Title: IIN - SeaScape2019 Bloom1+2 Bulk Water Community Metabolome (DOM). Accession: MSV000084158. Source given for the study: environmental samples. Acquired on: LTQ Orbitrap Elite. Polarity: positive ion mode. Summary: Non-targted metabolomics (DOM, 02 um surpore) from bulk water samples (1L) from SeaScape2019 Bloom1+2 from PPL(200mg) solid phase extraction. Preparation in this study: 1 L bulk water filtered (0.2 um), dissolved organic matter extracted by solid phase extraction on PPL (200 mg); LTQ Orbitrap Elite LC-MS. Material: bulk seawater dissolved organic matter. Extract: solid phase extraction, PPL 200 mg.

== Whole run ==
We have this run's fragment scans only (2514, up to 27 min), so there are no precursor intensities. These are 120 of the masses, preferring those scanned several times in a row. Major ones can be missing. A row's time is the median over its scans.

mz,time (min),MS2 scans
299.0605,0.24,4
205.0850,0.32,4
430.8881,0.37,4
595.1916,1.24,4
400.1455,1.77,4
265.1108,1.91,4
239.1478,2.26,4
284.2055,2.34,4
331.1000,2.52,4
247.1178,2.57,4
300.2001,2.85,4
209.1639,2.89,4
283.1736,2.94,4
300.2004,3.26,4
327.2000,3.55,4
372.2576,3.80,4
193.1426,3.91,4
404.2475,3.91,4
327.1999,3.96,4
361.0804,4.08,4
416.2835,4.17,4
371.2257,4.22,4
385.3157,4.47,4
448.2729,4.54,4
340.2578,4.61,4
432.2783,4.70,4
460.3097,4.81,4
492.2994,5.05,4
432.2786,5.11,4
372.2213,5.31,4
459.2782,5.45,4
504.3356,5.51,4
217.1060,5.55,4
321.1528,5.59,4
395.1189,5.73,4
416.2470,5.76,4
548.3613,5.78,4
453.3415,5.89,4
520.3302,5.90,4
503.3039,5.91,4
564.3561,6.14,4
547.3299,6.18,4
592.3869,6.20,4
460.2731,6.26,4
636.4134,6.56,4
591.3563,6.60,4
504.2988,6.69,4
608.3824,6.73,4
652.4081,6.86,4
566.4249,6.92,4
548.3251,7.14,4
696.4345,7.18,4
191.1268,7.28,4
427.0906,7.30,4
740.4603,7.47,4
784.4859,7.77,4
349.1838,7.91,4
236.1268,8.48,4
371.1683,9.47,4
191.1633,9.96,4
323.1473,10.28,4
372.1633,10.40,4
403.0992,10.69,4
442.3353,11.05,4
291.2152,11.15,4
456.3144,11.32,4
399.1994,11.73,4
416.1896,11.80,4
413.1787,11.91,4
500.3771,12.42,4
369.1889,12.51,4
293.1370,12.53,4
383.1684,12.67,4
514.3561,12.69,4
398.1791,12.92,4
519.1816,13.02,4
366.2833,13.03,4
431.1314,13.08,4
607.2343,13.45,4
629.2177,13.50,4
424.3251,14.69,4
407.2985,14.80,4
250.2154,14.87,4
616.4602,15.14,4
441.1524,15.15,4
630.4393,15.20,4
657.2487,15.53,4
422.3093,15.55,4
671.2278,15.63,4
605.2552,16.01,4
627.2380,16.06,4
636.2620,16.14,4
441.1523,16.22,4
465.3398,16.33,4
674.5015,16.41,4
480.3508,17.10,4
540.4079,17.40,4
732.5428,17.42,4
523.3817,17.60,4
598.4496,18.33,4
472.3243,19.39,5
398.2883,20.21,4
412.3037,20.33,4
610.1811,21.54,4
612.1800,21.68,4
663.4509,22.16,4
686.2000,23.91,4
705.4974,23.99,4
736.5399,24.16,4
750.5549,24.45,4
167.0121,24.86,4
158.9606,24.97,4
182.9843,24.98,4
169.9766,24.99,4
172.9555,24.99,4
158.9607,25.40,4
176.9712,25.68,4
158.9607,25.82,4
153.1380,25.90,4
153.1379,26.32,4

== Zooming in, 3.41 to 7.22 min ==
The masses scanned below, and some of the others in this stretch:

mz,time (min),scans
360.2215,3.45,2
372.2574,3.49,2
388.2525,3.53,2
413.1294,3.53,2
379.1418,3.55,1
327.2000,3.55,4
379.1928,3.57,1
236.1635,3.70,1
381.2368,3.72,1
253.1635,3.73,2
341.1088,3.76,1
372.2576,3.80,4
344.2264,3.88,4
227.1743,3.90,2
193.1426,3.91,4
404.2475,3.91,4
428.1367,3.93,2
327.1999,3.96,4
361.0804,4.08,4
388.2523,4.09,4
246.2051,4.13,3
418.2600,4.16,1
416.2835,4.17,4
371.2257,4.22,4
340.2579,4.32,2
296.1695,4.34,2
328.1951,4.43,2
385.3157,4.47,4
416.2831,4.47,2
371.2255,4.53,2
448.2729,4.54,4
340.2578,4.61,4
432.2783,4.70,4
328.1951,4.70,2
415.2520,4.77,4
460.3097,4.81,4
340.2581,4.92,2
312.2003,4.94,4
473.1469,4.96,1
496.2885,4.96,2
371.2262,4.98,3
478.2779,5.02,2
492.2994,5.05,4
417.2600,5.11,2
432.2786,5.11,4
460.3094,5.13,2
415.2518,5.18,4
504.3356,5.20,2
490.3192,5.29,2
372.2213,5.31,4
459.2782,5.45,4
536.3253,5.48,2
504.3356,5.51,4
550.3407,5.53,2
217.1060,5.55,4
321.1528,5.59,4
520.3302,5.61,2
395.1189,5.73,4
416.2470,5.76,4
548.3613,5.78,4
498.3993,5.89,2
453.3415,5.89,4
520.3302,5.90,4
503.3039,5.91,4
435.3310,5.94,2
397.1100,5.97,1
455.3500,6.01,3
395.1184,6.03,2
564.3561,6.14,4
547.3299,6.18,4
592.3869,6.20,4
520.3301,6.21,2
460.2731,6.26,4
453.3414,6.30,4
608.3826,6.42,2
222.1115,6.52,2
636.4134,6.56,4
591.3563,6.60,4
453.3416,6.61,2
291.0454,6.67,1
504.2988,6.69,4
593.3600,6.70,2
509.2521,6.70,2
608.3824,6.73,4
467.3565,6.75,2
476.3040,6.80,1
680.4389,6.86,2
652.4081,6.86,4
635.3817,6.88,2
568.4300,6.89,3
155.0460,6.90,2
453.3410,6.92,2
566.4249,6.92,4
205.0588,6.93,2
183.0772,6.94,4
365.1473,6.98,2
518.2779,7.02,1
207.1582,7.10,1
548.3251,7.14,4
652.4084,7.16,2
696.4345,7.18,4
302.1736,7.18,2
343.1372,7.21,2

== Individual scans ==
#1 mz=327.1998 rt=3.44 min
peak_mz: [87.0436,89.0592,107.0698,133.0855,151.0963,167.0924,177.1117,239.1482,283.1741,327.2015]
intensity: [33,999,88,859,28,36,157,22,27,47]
The ion is C14H31O8+. Estimated probability 1.00. Likely class: Organooxygen compounds.
Assigned peaks: 89.0592 = C4H9O2+; 107.0698 = C4H11O3+; 133.0855 = C6H13O3+; 177.1117 = C8H17O4+; 327.2015 = precursor

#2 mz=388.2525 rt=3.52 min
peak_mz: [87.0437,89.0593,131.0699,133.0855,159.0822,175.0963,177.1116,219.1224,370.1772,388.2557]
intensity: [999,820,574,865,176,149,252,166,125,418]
[M+NH4]+ of C16H34O9; a weak lead is COC(COCCOCCOCCOCCOCCOCCO)OC or something close to it. Estimated probability 0.50. Likely class: Organooxygen compounds.
Assigned peaks: 87.0437 = C4H7O2+; 89.0593 = C4H9O2+; 131.0699 = C6H11O3+; 133.0855 = C6H13O3+; 175.0963 = C8H15O4+; 177.1116 = C8H17O4+; 388.2557 = precursor

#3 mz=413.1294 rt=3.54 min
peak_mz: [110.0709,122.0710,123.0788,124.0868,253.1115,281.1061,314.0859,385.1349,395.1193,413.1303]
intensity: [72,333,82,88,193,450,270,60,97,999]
Candidate ion formulas, none certain: C17H25N4O4S2+, score 0.27. Precursor loses H2O to 395.1193, CO to 385.1349. By mass alone: 124.0868 C6H10N3+, 122.0710 C6H8N3+, 110.0709 C5H8N3+. Commonly read as 110.0709 (histidine immonium), though other structures fit.

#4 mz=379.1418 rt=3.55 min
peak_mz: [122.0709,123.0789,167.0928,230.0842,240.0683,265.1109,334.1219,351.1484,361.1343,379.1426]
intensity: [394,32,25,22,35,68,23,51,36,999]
Candidate ion formulas, none certain: C17H23N4O4S+, score 0.57. The first would be C17H22N4O4S as [M+H]+. If C17H23N4O4S+: assigned product ions: 351.1484 C16H23N4O3S+, 334.1219 C16H20N3O3S+, 265.1109 C12H17N4OS+, 240.0683 C11H14NO3S+, 230.0842 C10H16NO3S+, 167.0928 C7H11N4O+, 122.0709 C6H8N3+. Precursor loses CO to 351.1484.

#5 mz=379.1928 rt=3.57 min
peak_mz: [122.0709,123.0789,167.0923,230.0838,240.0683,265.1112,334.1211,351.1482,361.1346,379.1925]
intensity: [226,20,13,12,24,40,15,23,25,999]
By mass alone: 167.0923 C7H11N4O+, 122.0709 C6H8N3+.

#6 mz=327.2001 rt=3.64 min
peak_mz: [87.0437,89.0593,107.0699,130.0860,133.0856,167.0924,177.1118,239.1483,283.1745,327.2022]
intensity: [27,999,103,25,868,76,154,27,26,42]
The ion is C14H31O8+. Estimated probability 1.00.
Assigned peaks: 89.0593 = C4H9O2+; 107.0699 = C4H11O3+; 133.0856 = C6H13O3+; 177.1118 = C8H17O4+; 327.2022 = precursor

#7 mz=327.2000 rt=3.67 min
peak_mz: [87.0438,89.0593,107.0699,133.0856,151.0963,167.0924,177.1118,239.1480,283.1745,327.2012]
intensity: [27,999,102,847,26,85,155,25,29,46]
The ion is C14H31O8+. Estimated probability 1.00. Likely class: Organooxygen compounds.
Assigned peaks: 89.0593 = C4H9O2+; 107.0699 = C4H11O3+; 133.0856 = C6H13O3+; 177.1118 = C8H17O4+; 327.2012 = precursor

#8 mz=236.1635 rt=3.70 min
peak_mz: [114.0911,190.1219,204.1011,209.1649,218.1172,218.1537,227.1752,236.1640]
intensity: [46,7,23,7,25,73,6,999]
Ion C14H22NO2+, likely [M+H]+ of C14H21NO2; structure open. Estimated probability 0.84.
Candidates for C14H21NO2 [M+H]+, with the chance of each: N,O-Didesmethyltramadol, CNCC1CCCCC1(O)c1cccc(O)c1 10%; 6-(2-phenylethylamino)hexanoic acid, O=C(O)CCCCCNCCc1ccccc1 7%; not listed 83%
Assigned peaks: 114.0911 = C6H12NO+; 190.1219 = C12H16NO+; 218.1537 = C14H20NO+; 236.1640 = precursor

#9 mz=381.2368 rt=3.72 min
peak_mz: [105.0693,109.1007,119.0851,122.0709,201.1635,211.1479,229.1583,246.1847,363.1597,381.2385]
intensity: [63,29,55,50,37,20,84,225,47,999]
Candidate ion formulas, none certain: C20H33N2O5+, score 0.92. The first would be C20H32N2O5 as [M+H]+. If C20H33N2O5+: fragments: 246.1847 C16H24NO+, 229.1583 C16H21O+, 201.1635 C15H21+, 119.0851 C9H11+, 109.1007 C8H13+, 105.0693 C8H9+.

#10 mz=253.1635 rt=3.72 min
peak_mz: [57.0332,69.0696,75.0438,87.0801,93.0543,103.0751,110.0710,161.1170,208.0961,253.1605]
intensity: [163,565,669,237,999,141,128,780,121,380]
Ion C11H25O6+, likely [M+H]+ of C11H24O6; structure open. Estimated probability 0.99.
Assigned peaks: 57.0332 = C3H5O+; 69.0696 = C5H9+; 75.0438 = C3H7O2+; 87.0801 = C5H11O+; 93.0543 = C3H9O3+; 103.0751 = C5H11O2+; 161.1170 = C8H17O3+

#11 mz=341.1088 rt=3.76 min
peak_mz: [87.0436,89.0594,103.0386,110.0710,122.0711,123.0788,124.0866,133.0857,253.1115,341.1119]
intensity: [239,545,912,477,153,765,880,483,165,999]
By mass alone: 133.0857 C6H13O3+, 124.0866 C6H10N3+, 122.0711 C6H8N3+, 110.0710 C5H8N3+, 103.0386 C4H7O3+, 89.0594 C4H9O2+, 87.0436 C4H7O2+. Commonly read as 133.0857 (polyethylene glycol unit), 110.0710 (histidine immonium), 89.0594 (polyethylene glycol unit), though other structures fit.

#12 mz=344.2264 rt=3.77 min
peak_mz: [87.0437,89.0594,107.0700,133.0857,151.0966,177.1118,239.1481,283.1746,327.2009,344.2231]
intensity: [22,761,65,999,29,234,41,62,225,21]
[M+NH4]+ of C14H30O8: heptaethylene glycol, OCCOCCOCCOCCOCCOCCOCCO. Estimated probability 0.96. Likely class: Organooxygen compounds.
Candidates for C14H30O8 [M+NH4]+, with the chance of each: heptaethylene glycol, OCCOCCOCCOCCOCCOCCOCCO 96%; not listed 4%
Assigned peaks: 89.0594 = C4H9O2+ from *CCOCCO; 107.0700 = C4H11O3+ from *OCCOCCO; 133.0857 = C6H13O3+ from *CCOCCOCCO; 177.1118 = C8H17O4+ from *CCOCCOCCOCCO; 239.1481 = C10H23O6+ from *OCCOCCOCCOCCOCCO; 283.1746 = C12H27O7+ from *OCCOCCOCCOCCOCCOCCO; 327.2009 = C14H31O8+; 344.2231 = precursor

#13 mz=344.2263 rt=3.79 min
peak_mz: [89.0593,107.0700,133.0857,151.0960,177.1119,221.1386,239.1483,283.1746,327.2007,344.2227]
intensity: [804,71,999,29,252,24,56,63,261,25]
[M+NH4]+ of C14H30O8: heptaethylene glycol, OCCOCCOCCOCCOCCOCCOCCO. Estimated probability 0.96. Likely class: Organooxygen compounds.
Candidates for C14H30O8 [M+NH4]+, with the chance of each: heptaethylene glycol, OCCOCCOCCOCCOCCOCCOCCO 96%; not listed 4%
Assigned peaks: 89.0593 = C4H9O2+ from *CCOCCO; 107.0700 = C4H11O3+ from *OCCOCCO; 133.0857 = C6H13O3+ from *CCOCCOCCO; 177.1119 = C8H17O4+ from *CCOCCOCCOCCO; 239.1483 = C10H23O6+ from *OCCOCCOCCOCCOCCO; 283.1746 = C12H27O7+ from *OCCOCCOCCOCCOCCOCCO; 327.2007 = C14H31O8+

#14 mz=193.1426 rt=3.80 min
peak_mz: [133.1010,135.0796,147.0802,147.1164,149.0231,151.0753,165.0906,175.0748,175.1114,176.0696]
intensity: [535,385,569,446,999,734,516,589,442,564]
Tentative composition C9H21O4+. This spectrum alone may not be enough to confirm it.

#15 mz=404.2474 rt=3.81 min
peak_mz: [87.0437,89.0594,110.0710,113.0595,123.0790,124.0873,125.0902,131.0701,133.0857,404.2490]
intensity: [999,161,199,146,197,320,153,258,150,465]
Tentative composition C16H38NO10+. Another ion of the same compound would help confirm this. Estimated probability 0.69.
Assigned peaks: 87.0437 = C4H7O2+; 89.0594 = C4H9O2+; 113.0595 = C6H9O2+; 131.0701 = C6H11O3+; 133.0857 = C6H13O3+; 404.2490 = precursor

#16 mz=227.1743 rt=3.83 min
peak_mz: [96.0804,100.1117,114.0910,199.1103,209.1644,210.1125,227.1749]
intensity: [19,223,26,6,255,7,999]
Ion C12H23N2O2+, likely [M+H]+ of C12H22N2O2; structure open. Estimated probability 0.93.
Candidates for C12H22N2O2 [M+H]+, with the chance of each: 1,8-diazacyclotetradeca-7,14-diene-7,14-diol, OC1=NCCCCCC(O)=NCCCCC1 25%; 1,8-diazacyclotetradecane-2,7-dione, O=C1CCCCC(=O)NCCCCCCN1 11%; 6-(3,4,5,6-tetrahydro-2H-azepin-7-ylamino)hexanoic acid, O=C(O)CCCCCNC1=NCCCCC1 6%; not listed 58%
Assigned peaks: 96.0804 = C6H10N+; 100.1117 = C6H14N+; 114.0910 = C6H12NO+; 209.1644 = C12H21N2O+; 227.1749 = precursor

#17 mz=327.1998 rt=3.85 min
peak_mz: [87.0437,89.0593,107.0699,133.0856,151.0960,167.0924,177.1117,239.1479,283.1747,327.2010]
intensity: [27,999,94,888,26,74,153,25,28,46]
The ion is C14H31O8+. Estimated probability 1.00.
Assigned peaks: 89.0593 = C4H9O2+; 107.0699 = C4H11O3+; 133.0856 = C6H13O3+; 177.1117 = C8H17O4+; 327.2010 = precursor

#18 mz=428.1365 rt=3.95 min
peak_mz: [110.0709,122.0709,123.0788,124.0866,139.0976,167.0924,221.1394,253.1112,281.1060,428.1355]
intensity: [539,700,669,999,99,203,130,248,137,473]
Candidate ion formulas, none certain: C20H22N5O4S+, score 0.66. The first would be C20H21N5O4S as [M+H]+. If C20H22N5O4S+: assigned ions: 281.1060 C12H17N4O2S+, 253.1112 C11H17N4OS+, 167.0924 C7H11N4O+, 139.0976 C6H11N4+, 124.0866 C6H10N3+, 122.0709 C6H8N3+, 110.0709 C5H8N3+.

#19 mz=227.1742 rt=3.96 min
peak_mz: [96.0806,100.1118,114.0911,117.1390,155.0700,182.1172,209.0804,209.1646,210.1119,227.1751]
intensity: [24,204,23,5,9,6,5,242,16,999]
The ion is C12H23N2O2+. Estimated probability 0.99.
Assigned peaks: 96.0806 = C6H10N+; 100.1118 = C6H14N+; 114.0911 = C6H12NO+; 209.1646 = C12H21N2O+; 227.1751 = precursor

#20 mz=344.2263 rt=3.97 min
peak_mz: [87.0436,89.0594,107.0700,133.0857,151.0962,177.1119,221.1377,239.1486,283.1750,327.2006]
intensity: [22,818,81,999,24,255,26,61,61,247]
[M+NH4]+ of C14H30O8: heptaethylene glycol, OCCOCCOCCOCCOCCOCCOCCO. Estimated probability 0.96. Likely class: Organooxygen compounds.
Candidates for C14H30O8 [M+NH4]+, with the chance of each: heptaethylene glycol, OCCOCCOCCOCCOCCOCCOCCO 96%; not listed 4%
Assigned peaks: 89.0594 = C4H9O2+ from *CCOCCO; 107.0700 = C4H11O3+ from *OCCOCCO; 133.0857 = C6H13O3+ from *CCOCCOCCO; 177.1119 = C8H17O4+ from *CCOCCOCCOCCO; 239.1486 = C10H23O6+ from *OCCOCCOCCOCCOCCO; 283.1750 = C12H27O7+ from *OCCOCCOCCOCCOCCOCCO; 327.2006 = C14H31O8+

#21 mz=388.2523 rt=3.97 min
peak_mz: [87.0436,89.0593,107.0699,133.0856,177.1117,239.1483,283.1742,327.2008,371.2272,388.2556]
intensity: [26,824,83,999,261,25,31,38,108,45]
[M+NH4]+ of C16H34O9: Octaethylene glycol, OCCOCCOCCOCCOCCOCCOCCOCCO. Estimated probability 0.90. Likely class: Organooxygen compounds.
Candidates for C16H34O9 [M+NH4]+, with the chance of each: Octaethylene glycol, OCCOCCOCCOCCOCCOCCOCCOCCO 90%; not listed 10%
Assigned peaks: 89.0593 = C4H9O2+ from *CCOCCO; 107.0699 = C4H11O3+ from *OCCOCCO; 133.0856 = C6H13O3+ from *CCOCCOCCO; 177.1117 = C8H17O4+ from *CCOCCOCCOCCO; 371.2272 = C16H35O9+; 388.2556 = precursor

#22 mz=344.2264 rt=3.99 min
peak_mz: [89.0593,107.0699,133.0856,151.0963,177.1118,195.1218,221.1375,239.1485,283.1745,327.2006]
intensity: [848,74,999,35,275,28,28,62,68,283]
[M+NH4]+ of C14H30O8: heptaethylene glycol, OCCOCCOCCOCCOCCOCCOCCO. Estimated probability 0.96. Likely class: Organooxygen compounds.
Candidates for C14H30O8 [M+NH4]+, with the chance of each: heptaethylene glycol, OCCOCCOCCOCCOCCOCCOCCO 96%; not listed 4%
Assigned peaks: 89.0593 = C4H9O2+ from *CCOCCO; 107.0699 = C4H11O3+ from *OCCOCCO; 133.0856 = C6H13O3+ from *CCOCCOCCO; 177.1118 = C8H17O4+ from *CCOCCOCCOCCO; 239.1485 = C10H23O6+ from *OCCOCCOCCOCCOCCO; 283.1745 = C12H27O7+ from *OCCOCCOCCOCCOCCOCCO; 327.2006 = C14H31O8+

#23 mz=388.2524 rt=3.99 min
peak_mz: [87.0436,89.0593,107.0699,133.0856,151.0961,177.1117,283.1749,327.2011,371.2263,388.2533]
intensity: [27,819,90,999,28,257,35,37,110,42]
[M+NH4]+ of C16H34O9: Octaethylene glycol, OCCOCCOCCOCCOCCOCCOCCOCCO. Estimated probability 0.90. Likely class: Organooxygen compounds.
Candidates for C16H34O9 [M+NH4]+, with the chance of each: Octaethylene glycol, OCCOCCOCCOCCOCCOCCOCCOCCO 90%; not listed 10%
Assigned peaks: 89.0593 = C4H9O2+ from *CCOCCO; 107.0699 = C4H11O3+ from *OCCOCCO; 133.0856 = C6H13O3+ from *CCOCCOCCO; 177.1117 = C8H17O4+ from *CCOCCOCCOCCO; 371.2263 = C16H35O9+; 388.2533 = precursor

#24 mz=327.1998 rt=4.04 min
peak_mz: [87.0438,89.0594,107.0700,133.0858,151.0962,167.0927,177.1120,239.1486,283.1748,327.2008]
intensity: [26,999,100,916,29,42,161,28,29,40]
The ion is C14H31O8+. Estimated probability 1.00.
Assigned peaks: 89.0594 = C4H9O2+; 107.0700 = C4H11O3+; 133.0858 = C6H13O3+; 177.1120 = C8H17O4+; 327.2008 = precursor

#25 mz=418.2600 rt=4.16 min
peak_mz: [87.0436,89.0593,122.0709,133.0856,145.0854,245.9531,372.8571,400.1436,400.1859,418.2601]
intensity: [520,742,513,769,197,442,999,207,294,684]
By mass alone: 145.0854 C7H13O3+, 133.0856 C6H13O3+, 122.0709 C6H8N3+, 89.0593 C4H9O2+, 87.0436 C4H7O2+. Commonly read as 133.0856 (polyethylene glycol unit), 89.0593 (polyethylene glycol unit), though other structures fit.

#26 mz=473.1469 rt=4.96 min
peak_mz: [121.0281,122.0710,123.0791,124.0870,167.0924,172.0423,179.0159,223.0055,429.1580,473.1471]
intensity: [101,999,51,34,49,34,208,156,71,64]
Candidate ion formulas, none certain: C22H25N4O6S+, score 0.39. By mass alone: 122.0710 C6H8N3+.

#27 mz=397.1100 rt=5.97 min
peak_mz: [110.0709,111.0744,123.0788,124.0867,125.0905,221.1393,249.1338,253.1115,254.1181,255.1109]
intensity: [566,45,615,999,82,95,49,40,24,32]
By mass alone: 124.0867 C6H10N3+, 110.0709 C5H8N3+. Commonly read as 110.0709 (histidine immonium), though other structures fit.

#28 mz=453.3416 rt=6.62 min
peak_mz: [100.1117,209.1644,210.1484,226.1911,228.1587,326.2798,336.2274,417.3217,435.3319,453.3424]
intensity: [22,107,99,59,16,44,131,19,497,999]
Tentatively O=C1CCCCC(=O)NCCCCCCNC(=O)CCCCC(=O)NCCCCCCN1 (C24H44N4O4, [M+H]+). Estimated probability 0.64. Likely class: Lactams.
Candidates for C24H44N4O4 [M+H]+, with the chance of each: O=C1CCCCC(=O)NCCCCCCNC(=O)CCCCC(=O)NCCCCCCN1 64%; O=C1CCCCCNC(=O)CCCCCNC(=O)CCCCCNC(=O)CCCCCN1 8%; not listed 28%
Assigned peaks: 100.1117 = C6H14N+; 209.1644 = C12H21N2O+; 210.1484 = C12H20NO2+; 226.1911 = C12H24N3O+; 326.2798 = C18H36N3O2+; 336.2274 = C18H30N3O3+; 435.3319 = C24H43N4O3+; 453.3424 = precursor

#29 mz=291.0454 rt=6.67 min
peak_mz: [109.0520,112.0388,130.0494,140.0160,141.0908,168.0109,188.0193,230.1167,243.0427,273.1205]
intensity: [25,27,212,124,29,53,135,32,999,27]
Ion C10H15N2O4S2+, likely [M+H]+ of C10H14N2O4S2; structure open. Estimated probability 0.71.
Assigned peaks: 130.0494 = C5H8NO3+; 140.0160 = C6H6NOS+; 168.0109 = C7H6NO2S+; 188.0193 = C7H10NOS2+; 243.0427 = C9H11N2O4S+

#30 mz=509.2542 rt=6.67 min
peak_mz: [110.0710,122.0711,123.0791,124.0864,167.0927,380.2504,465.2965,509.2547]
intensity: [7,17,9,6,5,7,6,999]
Tentative composition C21H42NaO12+. Another ion of the same compound would help confirm this.

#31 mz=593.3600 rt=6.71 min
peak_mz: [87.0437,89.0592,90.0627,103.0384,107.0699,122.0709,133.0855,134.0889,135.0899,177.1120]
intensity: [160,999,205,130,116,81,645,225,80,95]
By mass alone: 133.0855 C6H13O3+, 122.0709 C6H8N3+, 107.0699 C4H11O3+, 103.0384 C4H7O3+, 89.0592 C4H9O2+, 87.0437 C4H7O2+. Commonly read as 133.0855 (polyethylene glycol unit), 89.0592 (polyethylene glycol unit), though other structures fit.

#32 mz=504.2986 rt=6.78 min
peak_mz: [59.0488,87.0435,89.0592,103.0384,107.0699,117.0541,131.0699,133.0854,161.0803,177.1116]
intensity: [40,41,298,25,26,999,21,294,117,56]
Likely COC(=O)COCCOCCOCCOCCOCCOCCOCCOCCOCCO (C21H42O12, [M+NH4]+). Estimated probability 0.79. Likely class: Carboxylic acids and derivatives.
Candidates for C21H42O12 [M+NH4]+, with the chance of each: COC(=O)COCCOCCOCCOCCOCCOCCOCCOCCOCCO 79%; not listed 21%
Assigned peaks: 87.0435 = C4H7O2+; 89.0592 = C4H9O2+ from *CCOCCO; 117.0541 = C5H9O3+; 133.0854 = C6H13O3+ from *CCOCCOCCO; 161.0803 = C7H13O4+; 177.1116 = C8H17O4+ from *CCOCCOCCOCCO

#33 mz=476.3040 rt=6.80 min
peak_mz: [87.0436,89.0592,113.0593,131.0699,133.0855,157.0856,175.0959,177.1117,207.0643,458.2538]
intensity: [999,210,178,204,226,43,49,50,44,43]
Likely decaethylene glycol, OCCOCCOCCOCCOCCOCCOCCOCCOCCOCCO (C20H42O11, [M+NH4]+). Estimated probability 0.72. Likely class: Organooxygen compounds.
Candidates for C20H42O11 [M+NH4]+, with the chance of each: decaethylene glycol, OCCOCCOCCOCCOCCOCCOCCOCCOCCOCCO 72%; COC(COCCOCCOCCOCCOCCOCCOCCOCCO)OC 3%; not listed 25%
Assigned peaks: 87.0436 = C4H7O2+; 89.0592 = C4H9O2+ from *CCOCCO; 113.0593 = C6H9O2+; 131.0699 = C6H11O3+; 133.0855 = C6H13O3+ from *CCOCCOCCO; 157.0856 = C8H13O3+; 175.0959 = C8H15O4+; 177.1117 = C8H17O4+ from *CCOCCOCCOCCO; 207.0643 = C11H11O4+

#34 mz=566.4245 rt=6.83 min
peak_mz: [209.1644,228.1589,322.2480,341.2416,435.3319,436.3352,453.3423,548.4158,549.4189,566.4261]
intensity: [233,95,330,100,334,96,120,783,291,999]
Ion C30H56N5O5+, likely [M+H]+ of C30H55N5O5; structure open. Estimated probability 0.85.
Candidates for C30H55N5O5 [M+H]+, with the chance of each: O=C1CCCCCNC(=O)CCCCCNC(=O)CCCCCNC(=O)CCCCCNC(=O)CCCCCN1 45%; not listed 55%
Assigned peaks: 209.1644 = C12H21N2O+; 228.1589 = C12H22NO3+; 322.2480 = C18H32N3O2+; 341.2416 = C18H33N2O4+; 435.3319 = C24H43N4O3+; 453.3423 = C24H45N4O4+; 548.4158 = C30H54N5O4+; 566.4261 = precursor

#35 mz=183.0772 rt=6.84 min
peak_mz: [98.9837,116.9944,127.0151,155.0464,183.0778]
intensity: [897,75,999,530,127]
[M+H]+ of C6H15O4P: Triethyl phosphate, CCOP(=O)(OCC)OCC. Estimated probability 0.97. Likely class: Organic phosphoric acids and derivatives.
Candidates for C6H15O4P [M+H]+, with the chance of each: Triethyl phosphate, CCOP(=O)(OCC)OCC 97%; not listed 3%
Assigned peaks: 98.9837 = H4O4P+; 127.0151 = C2H8O4P+; 155.0464 = C4H12O4P+; 183.0778 = precursor

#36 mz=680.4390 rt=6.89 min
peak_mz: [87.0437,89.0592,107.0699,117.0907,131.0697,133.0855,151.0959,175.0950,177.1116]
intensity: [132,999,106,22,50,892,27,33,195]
Ion C30H66NO15+, likely [M+NH4]+ of C30H62O15; structure open. Estimated probability 0.87. Likely class: Organooxygen compounds.
Candidates for C30H62O15 [M+NH4]+, with the chance of each: CCOCCOCCOCCOCCOCCOCCOCCOCCOCCOCCOCCOCCOCCOCCO 43%; OCCOCCOCCOCCOCCOCCOCCCCOCCOCCOCCOCCOCCOCCOCCO 17%; not listed 40%
Assigned peaks: 87.0437 = C4H7O2+; 89.0592 = C4H9O2+; 107.0699 = C4H11O3+; 131.0697 = C6H11O3+; 133.0855 = C6H13O3+; 177.1116 = C8H17O4+

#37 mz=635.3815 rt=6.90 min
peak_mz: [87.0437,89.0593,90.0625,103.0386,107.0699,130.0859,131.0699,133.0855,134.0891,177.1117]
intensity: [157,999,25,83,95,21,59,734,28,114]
Likely HO-PEG14-OH, OCCOCCOCCOCCOCCOCCOCCOCCOCCOCCOCCOCCOCCOCCO (C28H58O15, [M+H]+). Estimated probability 0.83. Likely class: Organooxygen compounds.
Candidates for C28H58O15 [M+H]+, with the chance of each: HO-PEG14-OH, OCCOCCOCCOCCOCCOCCOCCOCCOCCOCCOCCOCCOCCOCCO 83%; not listed 17%
Assigned peaks: 87.0437 = C4H7O2+; 89.0593 = C4H9O2+ from *CCOCCO; 103.0386 = C4H7O3+; 107.0699 = C4H11O3+ from *OCCOCCO; 131.0699 = C6H11O3+; 133.0855 = C6H13O3+ from *CCOCCOCCO; 177.1117 = C8H17O4+ from *CCOCCOCCOCCO

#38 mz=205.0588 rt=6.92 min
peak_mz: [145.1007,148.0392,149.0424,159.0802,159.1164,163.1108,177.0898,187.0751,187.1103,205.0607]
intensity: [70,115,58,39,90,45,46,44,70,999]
Appears at about the same time as scan 35, and together they fit one molecule, C6H15O4P, as [M+H]+ there and [M+Na]+ here. So this ion is probably C6H15NaO4P+.

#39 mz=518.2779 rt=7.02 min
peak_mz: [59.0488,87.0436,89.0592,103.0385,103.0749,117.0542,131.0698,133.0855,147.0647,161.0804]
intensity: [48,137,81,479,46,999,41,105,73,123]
Tentatively COC(=O)COCCOCCOCCOCCOCCOCCOCCOCCOCC(=O)O (C21H40O13, [M+NH4]+). Estimated probability 0.67. Likely class: Carboxylic acids and derivatives.
Candidates for C21H40O13 [M+NH4]+, with the chance of each: COC(=O)COCCOCCOCCOCCOCCOCCOCCOCCOCC(=O)O 67%; not listed 33%
Assigned peaks: 59.0488 = C3H7O+; 87.0436 = C4H7O2+; 89.0592 = C4H9O2+; 103.0385 = C4H7O3+; 103.0749 = C5H11O2+; 117.0542 = C5H9O3+; 131.0698 = C6H11O3+; 133.0855 = C6H13O3+; 147.0647 = C6H11O4+; 161.0804 = C7H13O4+

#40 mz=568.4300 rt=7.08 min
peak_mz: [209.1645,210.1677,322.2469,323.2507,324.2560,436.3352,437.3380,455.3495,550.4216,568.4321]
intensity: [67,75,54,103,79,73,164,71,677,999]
Candidate ion formulas, none certain: C31H58N3O6+, score 0.27. Precursor loses H2O to 550.4216.

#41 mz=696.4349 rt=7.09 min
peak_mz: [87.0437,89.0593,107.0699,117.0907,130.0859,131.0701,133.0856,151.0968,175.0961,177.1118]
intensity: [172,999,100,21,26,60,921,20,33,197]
Likely HO-PEG15-OH, OCCOCCOCCOCCOCCOCCOCCOCCOCCOCCOCCOCCOCCOCCOCCO (C30H62O16, [M+NH4]+). Estimated probability 0.89. Likely class: Organooxygen compounds.
Candidates for C30H62O16 [M+NH4]+, with the chance of each: HO-PEG15-OH, OCCOCCOCCOCCOCCOCCOCCOCCOCCOCCOCCOCCOCCOCCOCCO 89%; not listed 11%
Assigned peaks: 87.0437 = C4H7O2+; 89.0593 = C4H9O2+ from *CCOCCO; 107.0699 = C4H11O3+ from *OCCOCCO; 131.0701 = C6H11O3+; 133.0856 = C6H13O3+ from *CCOCCOCCO; 177.1118 = C8H17O4+ from *CCOCCOCCOCCO

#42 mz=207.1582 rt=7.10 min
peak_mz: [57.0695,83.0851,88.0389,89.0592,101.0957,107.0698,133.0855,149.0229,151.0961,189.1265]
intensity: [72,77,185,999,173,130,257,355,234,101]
Tentatively Triethylene glycol monobutyl ether, CCCCOCCOCCOCCO (C10H22O4, [M+H]+). Estimated probability 0.63. Likely class: Organooxygen compounds.
Candidates for C10H22O4 [M+H]+, with the chance of each: Triethylene glycol monobutyl ether, CCCCOCCOCCOCCO 63%; not listed 37%
Assigned peaks: 57.0695 = C4H9+; 83.0851 = C6H11+; 89.0592 = C4H9O2+; 101.0957 = C6H13O+; 107.0698 = C4H11O3+; 133.0855 = C6H13O3+; 151.0961 = C6H15O4+

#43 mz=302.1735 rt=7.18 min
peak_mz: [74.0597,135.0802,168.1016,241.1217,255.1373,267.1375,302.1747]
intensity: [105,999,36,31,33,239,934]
Tentatively 4-[2-[4-(3-amino-2-hydroxypropoxy)phenyl]propan-2-yl]phenol, CC(C)(c1ccc(O)cc1)c1ccc(OCC(O)CN)cc1 (C18H23NO3, [M+H]+). Estimated probability 0.61. Likely class: Benzene and substituted derivatives.
Candidates, with the chance of each: 4-[2-[4-(3-amino-2-hydroxypropoxy)phenyl]propan-2-yl]phenol, CC(C)(c1ccc(O)cc1)c1ccc(OCC(O)CN)cc1 as [M+H]+ 61%; 4-[2-[4-(oxiran-2-ylmethoxy)phenyl]propan-2-yl]phenol, CC(C)(c1ccc(O)cc1)c1ccc(OCC2CO2)cc1 as [M+NH4]+ 3%; not listed 36%
Assigned peaks: 74.0597 = C3H8NO+; 135.0802 = C9H11O+; 267.1375 = C18H19O2+; 302.1747 = precursor

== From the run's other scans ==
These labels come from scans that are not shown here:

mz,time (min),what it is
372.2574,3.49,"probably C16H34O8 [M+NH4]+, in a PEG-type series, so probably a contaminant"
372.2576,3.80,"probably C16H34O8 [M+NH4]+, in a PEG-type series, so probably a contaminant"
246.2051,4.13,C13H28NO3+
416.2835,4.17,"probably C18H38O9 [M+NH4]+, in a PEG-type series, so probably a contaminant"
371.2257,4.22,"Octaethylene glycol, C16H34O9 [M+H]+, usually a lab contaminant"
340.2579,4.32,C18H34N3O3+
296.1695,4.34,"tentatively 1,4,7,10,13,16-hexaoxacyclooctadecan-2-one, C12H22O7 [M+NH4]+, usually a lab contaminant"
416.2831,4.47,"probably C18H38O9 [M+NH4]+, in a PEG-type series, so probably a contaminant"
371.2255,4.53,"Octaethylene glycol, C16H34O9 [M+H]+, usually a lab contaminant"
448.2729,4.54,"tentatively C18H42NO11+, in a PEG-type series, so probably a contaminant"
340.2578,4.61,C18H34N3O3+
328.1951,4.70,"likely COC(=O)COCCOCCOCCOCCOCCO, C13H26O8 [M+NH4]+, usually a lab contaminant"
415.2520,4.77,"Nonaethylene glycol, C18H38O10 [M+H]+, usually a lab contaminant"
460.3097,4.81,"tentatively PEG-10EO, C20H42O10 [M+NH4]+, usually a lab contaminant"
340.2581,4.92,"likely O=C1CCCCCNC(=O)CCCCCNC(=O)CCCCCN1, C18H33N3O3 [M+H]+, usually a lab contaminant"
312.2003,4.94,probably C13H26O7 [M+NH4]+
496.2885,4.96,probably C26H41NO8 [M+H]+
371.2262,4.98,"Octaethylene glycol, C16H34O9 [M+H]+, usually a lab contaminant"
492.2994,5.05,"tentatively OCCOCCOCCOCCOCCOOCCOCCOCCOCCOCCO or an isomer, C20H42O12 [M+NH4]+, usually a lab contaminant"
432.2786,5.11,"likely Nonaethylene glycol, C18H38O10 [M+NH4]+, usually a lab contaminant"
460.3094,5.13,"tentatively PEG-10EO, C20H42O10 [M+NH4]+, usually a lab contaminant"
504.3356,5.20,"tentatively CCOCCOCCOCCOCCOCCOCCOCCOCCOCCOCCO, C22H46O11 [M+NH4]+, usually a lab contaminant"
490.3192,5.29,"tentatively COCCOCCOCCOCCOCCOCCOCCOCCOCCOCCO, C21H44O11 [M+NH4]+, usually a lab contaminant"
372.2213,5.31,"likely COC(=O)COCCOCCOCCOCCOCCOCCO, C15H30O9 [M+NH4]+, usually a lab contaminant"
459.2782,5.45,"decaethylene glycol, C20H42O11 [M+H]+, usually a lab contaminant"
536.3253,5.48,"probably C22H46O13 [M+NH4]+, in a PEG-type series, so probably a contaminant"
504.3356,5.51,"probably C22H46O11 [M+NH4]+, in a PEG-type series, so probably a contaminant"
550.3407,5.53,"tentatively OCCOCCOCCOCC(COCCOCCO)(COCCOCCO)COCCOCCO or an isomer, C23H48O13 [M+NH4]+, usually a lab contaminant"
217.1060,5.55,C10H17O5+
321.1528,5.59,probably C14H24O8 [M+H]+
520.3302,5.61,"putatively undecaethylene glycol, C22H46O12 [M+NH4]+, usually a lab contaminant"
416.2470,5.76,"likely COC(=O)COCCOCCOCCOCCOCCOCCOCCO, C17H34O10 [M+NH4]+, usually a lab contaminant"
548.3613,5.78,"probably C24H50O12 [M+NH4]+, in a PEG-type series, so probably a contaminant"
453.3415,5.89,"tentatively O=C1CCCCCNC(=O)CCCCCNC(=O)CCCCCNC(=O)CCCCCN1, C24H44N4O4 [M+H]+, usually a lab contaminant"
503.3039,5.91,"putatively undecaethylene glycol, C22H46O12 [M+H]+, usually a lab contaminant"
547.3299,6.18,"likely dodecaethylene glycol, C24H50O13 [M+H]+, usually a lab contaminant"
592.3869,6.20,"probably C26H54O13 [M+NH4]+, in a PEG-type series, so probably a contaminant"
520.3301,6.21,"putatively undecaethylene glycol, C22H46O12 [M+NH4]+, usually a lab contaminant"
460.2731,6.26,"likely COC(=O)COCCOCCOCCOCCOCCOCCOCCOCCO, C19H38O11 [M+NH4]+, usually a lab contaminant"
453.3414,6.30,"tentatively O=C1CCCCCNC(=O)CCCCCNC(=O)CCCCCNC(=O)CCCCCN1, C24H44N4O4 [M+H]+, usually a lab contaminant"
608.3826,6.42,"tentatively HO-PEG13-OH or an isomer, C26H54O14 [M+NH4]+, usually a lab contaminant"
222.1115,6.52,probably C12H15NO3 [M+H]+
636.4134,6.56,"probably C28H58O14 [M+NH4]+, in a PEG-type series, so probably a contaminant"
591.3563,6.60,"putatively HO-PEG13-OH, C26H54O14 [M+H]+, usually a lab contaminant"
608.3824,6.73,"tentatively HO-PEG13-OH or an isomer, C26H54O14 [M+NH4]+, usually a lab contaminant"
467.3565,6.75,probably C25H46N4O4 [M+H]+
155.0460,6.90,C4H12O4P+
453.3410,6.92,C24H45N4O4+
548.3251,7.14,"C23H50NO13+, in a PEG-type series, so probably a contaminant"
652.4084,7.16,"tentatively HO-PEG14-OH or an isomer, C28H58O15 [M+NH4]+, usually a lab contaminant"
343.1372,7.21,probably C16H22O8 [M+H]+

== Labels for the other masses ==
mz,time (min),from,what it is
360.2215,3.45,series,"likely an ethoxylated polymer, in a series with steps of C2H4O"
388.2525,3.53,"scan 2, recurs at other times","tentatively COC(COCCOCCOCCOCCOCCOCCO)OC or an isomer, C16H34O9 [M+NH4]+, usually a lab contaminant (perhaps background, or a peak's tail)"
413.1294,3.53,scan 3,no label
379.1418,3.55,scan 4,no label
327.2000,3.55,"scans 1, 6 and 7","C14H31O8+, in a PEG-type series, so probably a contaminant"
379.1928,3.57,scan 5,no label
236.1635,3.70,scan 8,probably C14H21NO2 [M+H]+
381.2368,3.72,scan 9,no label
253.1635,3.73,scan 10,probably C11H24O6 [M+H]+
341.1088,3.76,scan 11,no label
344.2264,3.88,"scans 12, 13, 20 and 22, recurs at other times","heptaethylene glycol, C14H30O8 [M+NH4]+, usually a lab contaminant (perhaps background, or a peak's tail)"
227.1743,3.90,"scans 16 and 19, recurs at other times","probably C12H22N2O2 [M+H]+ (perhaps background, or a peak's tail)"
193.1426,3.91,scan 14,tentatively C9H21O4+
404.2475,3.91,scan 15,"tentatively C16H38NO10+, in a PEG-type series, so probably a contaminant"
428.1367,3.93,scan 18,no label
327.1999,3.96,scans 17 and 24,"C14H31O8+, in a PEG-type series, so probably a contaminant"
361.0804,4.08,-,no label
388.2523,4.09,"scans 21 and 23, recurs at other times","Octaethylene glycol, C16H34O9 [M+NH4]+, usually a lab contaminant (perhaps background, or a peak's tail)"
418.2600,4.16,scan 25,no label
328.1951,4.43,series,"likely an ethoxylated polymer, in a series with steps of C2H4O"
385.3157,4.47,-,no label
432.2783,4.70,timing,"probably [M+NH4]+ of the molecule that gives 415.2520 (Nonaethylene glycol), usually a lab contaminant"
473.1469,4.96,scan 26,no label
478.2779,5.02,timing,probably [M+H-H2O]+ of the molecule that gives 496.2885 (C26H41NO8)
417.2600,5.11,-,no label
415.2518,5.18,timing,"probably [M+H]+ of the molecule that gives 432.2786 (likely Nonaethylene glycol), usually a lab contaminant"
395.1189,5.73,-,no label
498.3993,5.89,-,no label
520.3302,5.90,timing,"probably [M+NH4]+ of the molecule that gives 503.3039 (putatively undecaethylene glycol), usually a lab contaminant"
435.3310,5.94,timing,"probably [M+H-H2O]+ of the molecule that gives 453.3415 (tentatively O=C1CCCCCNC(=O)CCCCCNC(=O)CCCCCNC(=O)CCCCCN1), usually a lab contaminant"
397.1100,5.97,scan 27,no label
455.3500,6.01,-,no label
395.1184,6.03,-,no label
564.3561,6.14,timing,"probably [M+NH4]+ of the molecule that gives 547.3299 (likely dodecaethylene glycol), usually a lab contaminant"
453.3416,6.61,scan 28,"tentatively O=C1CCCCC(=O)NCCCCCCNC(=O)CCCCC(=O)NCCCCCCN1, C24H44N4O4 [M+H]+, usually a lab contaminant"
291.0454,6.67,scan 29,probably C10H14N2O4S2 [M+H]+
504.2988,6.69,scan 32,"likely COC(=O)COCCOCCOCCOCCOCCOCCOCCOCCOCCO, C21H42O12 [M+NH4]+, usually a lab contaminant"
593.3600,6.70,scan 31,no label
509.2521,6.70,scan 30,tentatively C21H42NaO12+
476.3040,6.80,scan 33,"likely decaethylene glycol, C20H42O11 [M+NH4]+, usually a lab contaminant"
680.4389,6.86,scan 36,"probably C30H62O15 [M+NH4]+, in a PEG-type series, so probably a contaminant"
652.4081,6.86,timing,"probably [M+NH4]+ of the molecule that gives 635.3817 (likely HO-PEG14-OH), usually a lab contaminant"
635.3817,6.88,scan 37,"likely HO-PEG14-OH, C28H58O15 [M+H]+, usually a lab contaminant"
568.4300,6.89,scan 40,no label
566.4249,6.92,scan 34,probably C30H55N5O5 [M+H]+
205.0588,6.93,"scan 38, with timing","probably [M+Na]+ of the molecule that gives 183.0772 (Triethyl phosphate), usually a lab contaminant"
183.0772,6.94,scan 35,"Triethyl phosphate, C6H15O4P [M+H]+, usually a lab contaminant"
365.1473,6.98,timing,"probably [2M+H]+ of the molecule that gives 183.0772 (Triethyl phosphate), usually a lab contaminant"
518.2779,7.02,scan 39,"tentatively COC(=O)COCCOCCOCCOCCOCCOCCOCCOCCOCC(=O)O, C21H40O13 [M+NH4]+, usually a lab contaminant"
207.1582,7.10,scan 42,"tentatively Triethylene glycol monobutyl ether, C10H22O4 [M+H]+, usually a lab contaminant"
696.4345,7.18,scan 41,"likely HO-PEG15-OH, C30H62O16 [M+NH4]+, usually a lab contaminant"
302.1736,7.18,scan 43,"tentatively 4-[2-[4-(3-amino-2-hydroxypropoxy)phenyl]propan-2-yl]phenol, C18H23NO3 [M+H]+, usually a lab contaminant"

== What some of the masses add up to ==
- At 4.77 min, 2 masses probably come from one molecule, Nonaethylene glycol (C18H38O10), usually a lab contaminant: 415.2520 [M+H]+ and 432.2783 [M+NH4]+.
- At 4.96 min, 2 masses probably come from one molecule, C26H41NO8: 496.2885 [M+H]+ and 478.2779 [M+H-H2O]+.
- At 5.11 min, 2 masses probably come from one molecule, likely Nonaethylene glycol (C18H38O10), usually a lab contaminant: 432.2786 [M+NH4]+ and 415.2518 [M+H]+.
- At 5.89 min, 2 masses probably come from one molecule, tentatively O=C1CCCCCNC(=O)CCCCCNC(=O)CCCCCNC(=O)CCCCCN1 (C24H44N4O4), usually a lab contaminant: 453.3415 [M+H]+ and 435.3310 [M+H-H2O]+.
- At 5.91 min, 2 masses probably come from one molecule, putatively undecaethylene glycol (C22H46O12), usually a lab contaminant: 503.3039 [M+H]+ and 520.3302 [M+NH4]+.
- At 6.18 min, 2 masses probably come from one molecule, likely dodecaethylene glycol (C24H50O13), usually a lab contaminant: 547.3299 [M+H]+ and 564.3561 [M+NH4]+.
- At 6.88 min, 2 masses probably come from one molecule, likely HO-PEG14-OH (C28H58O15), usually a lab contaminant: 635.3817 [M+H]+ and 652.4081 [M+NH4]+.
- At 6.94 min, 3 masses probably come from one molecule, Triethyl phosphate (C6H15O4P), usually a lab contaminant: 183.0772 [M+H]+, 205.0588 [M+Na]+ and 365.1473 [2M+H]+.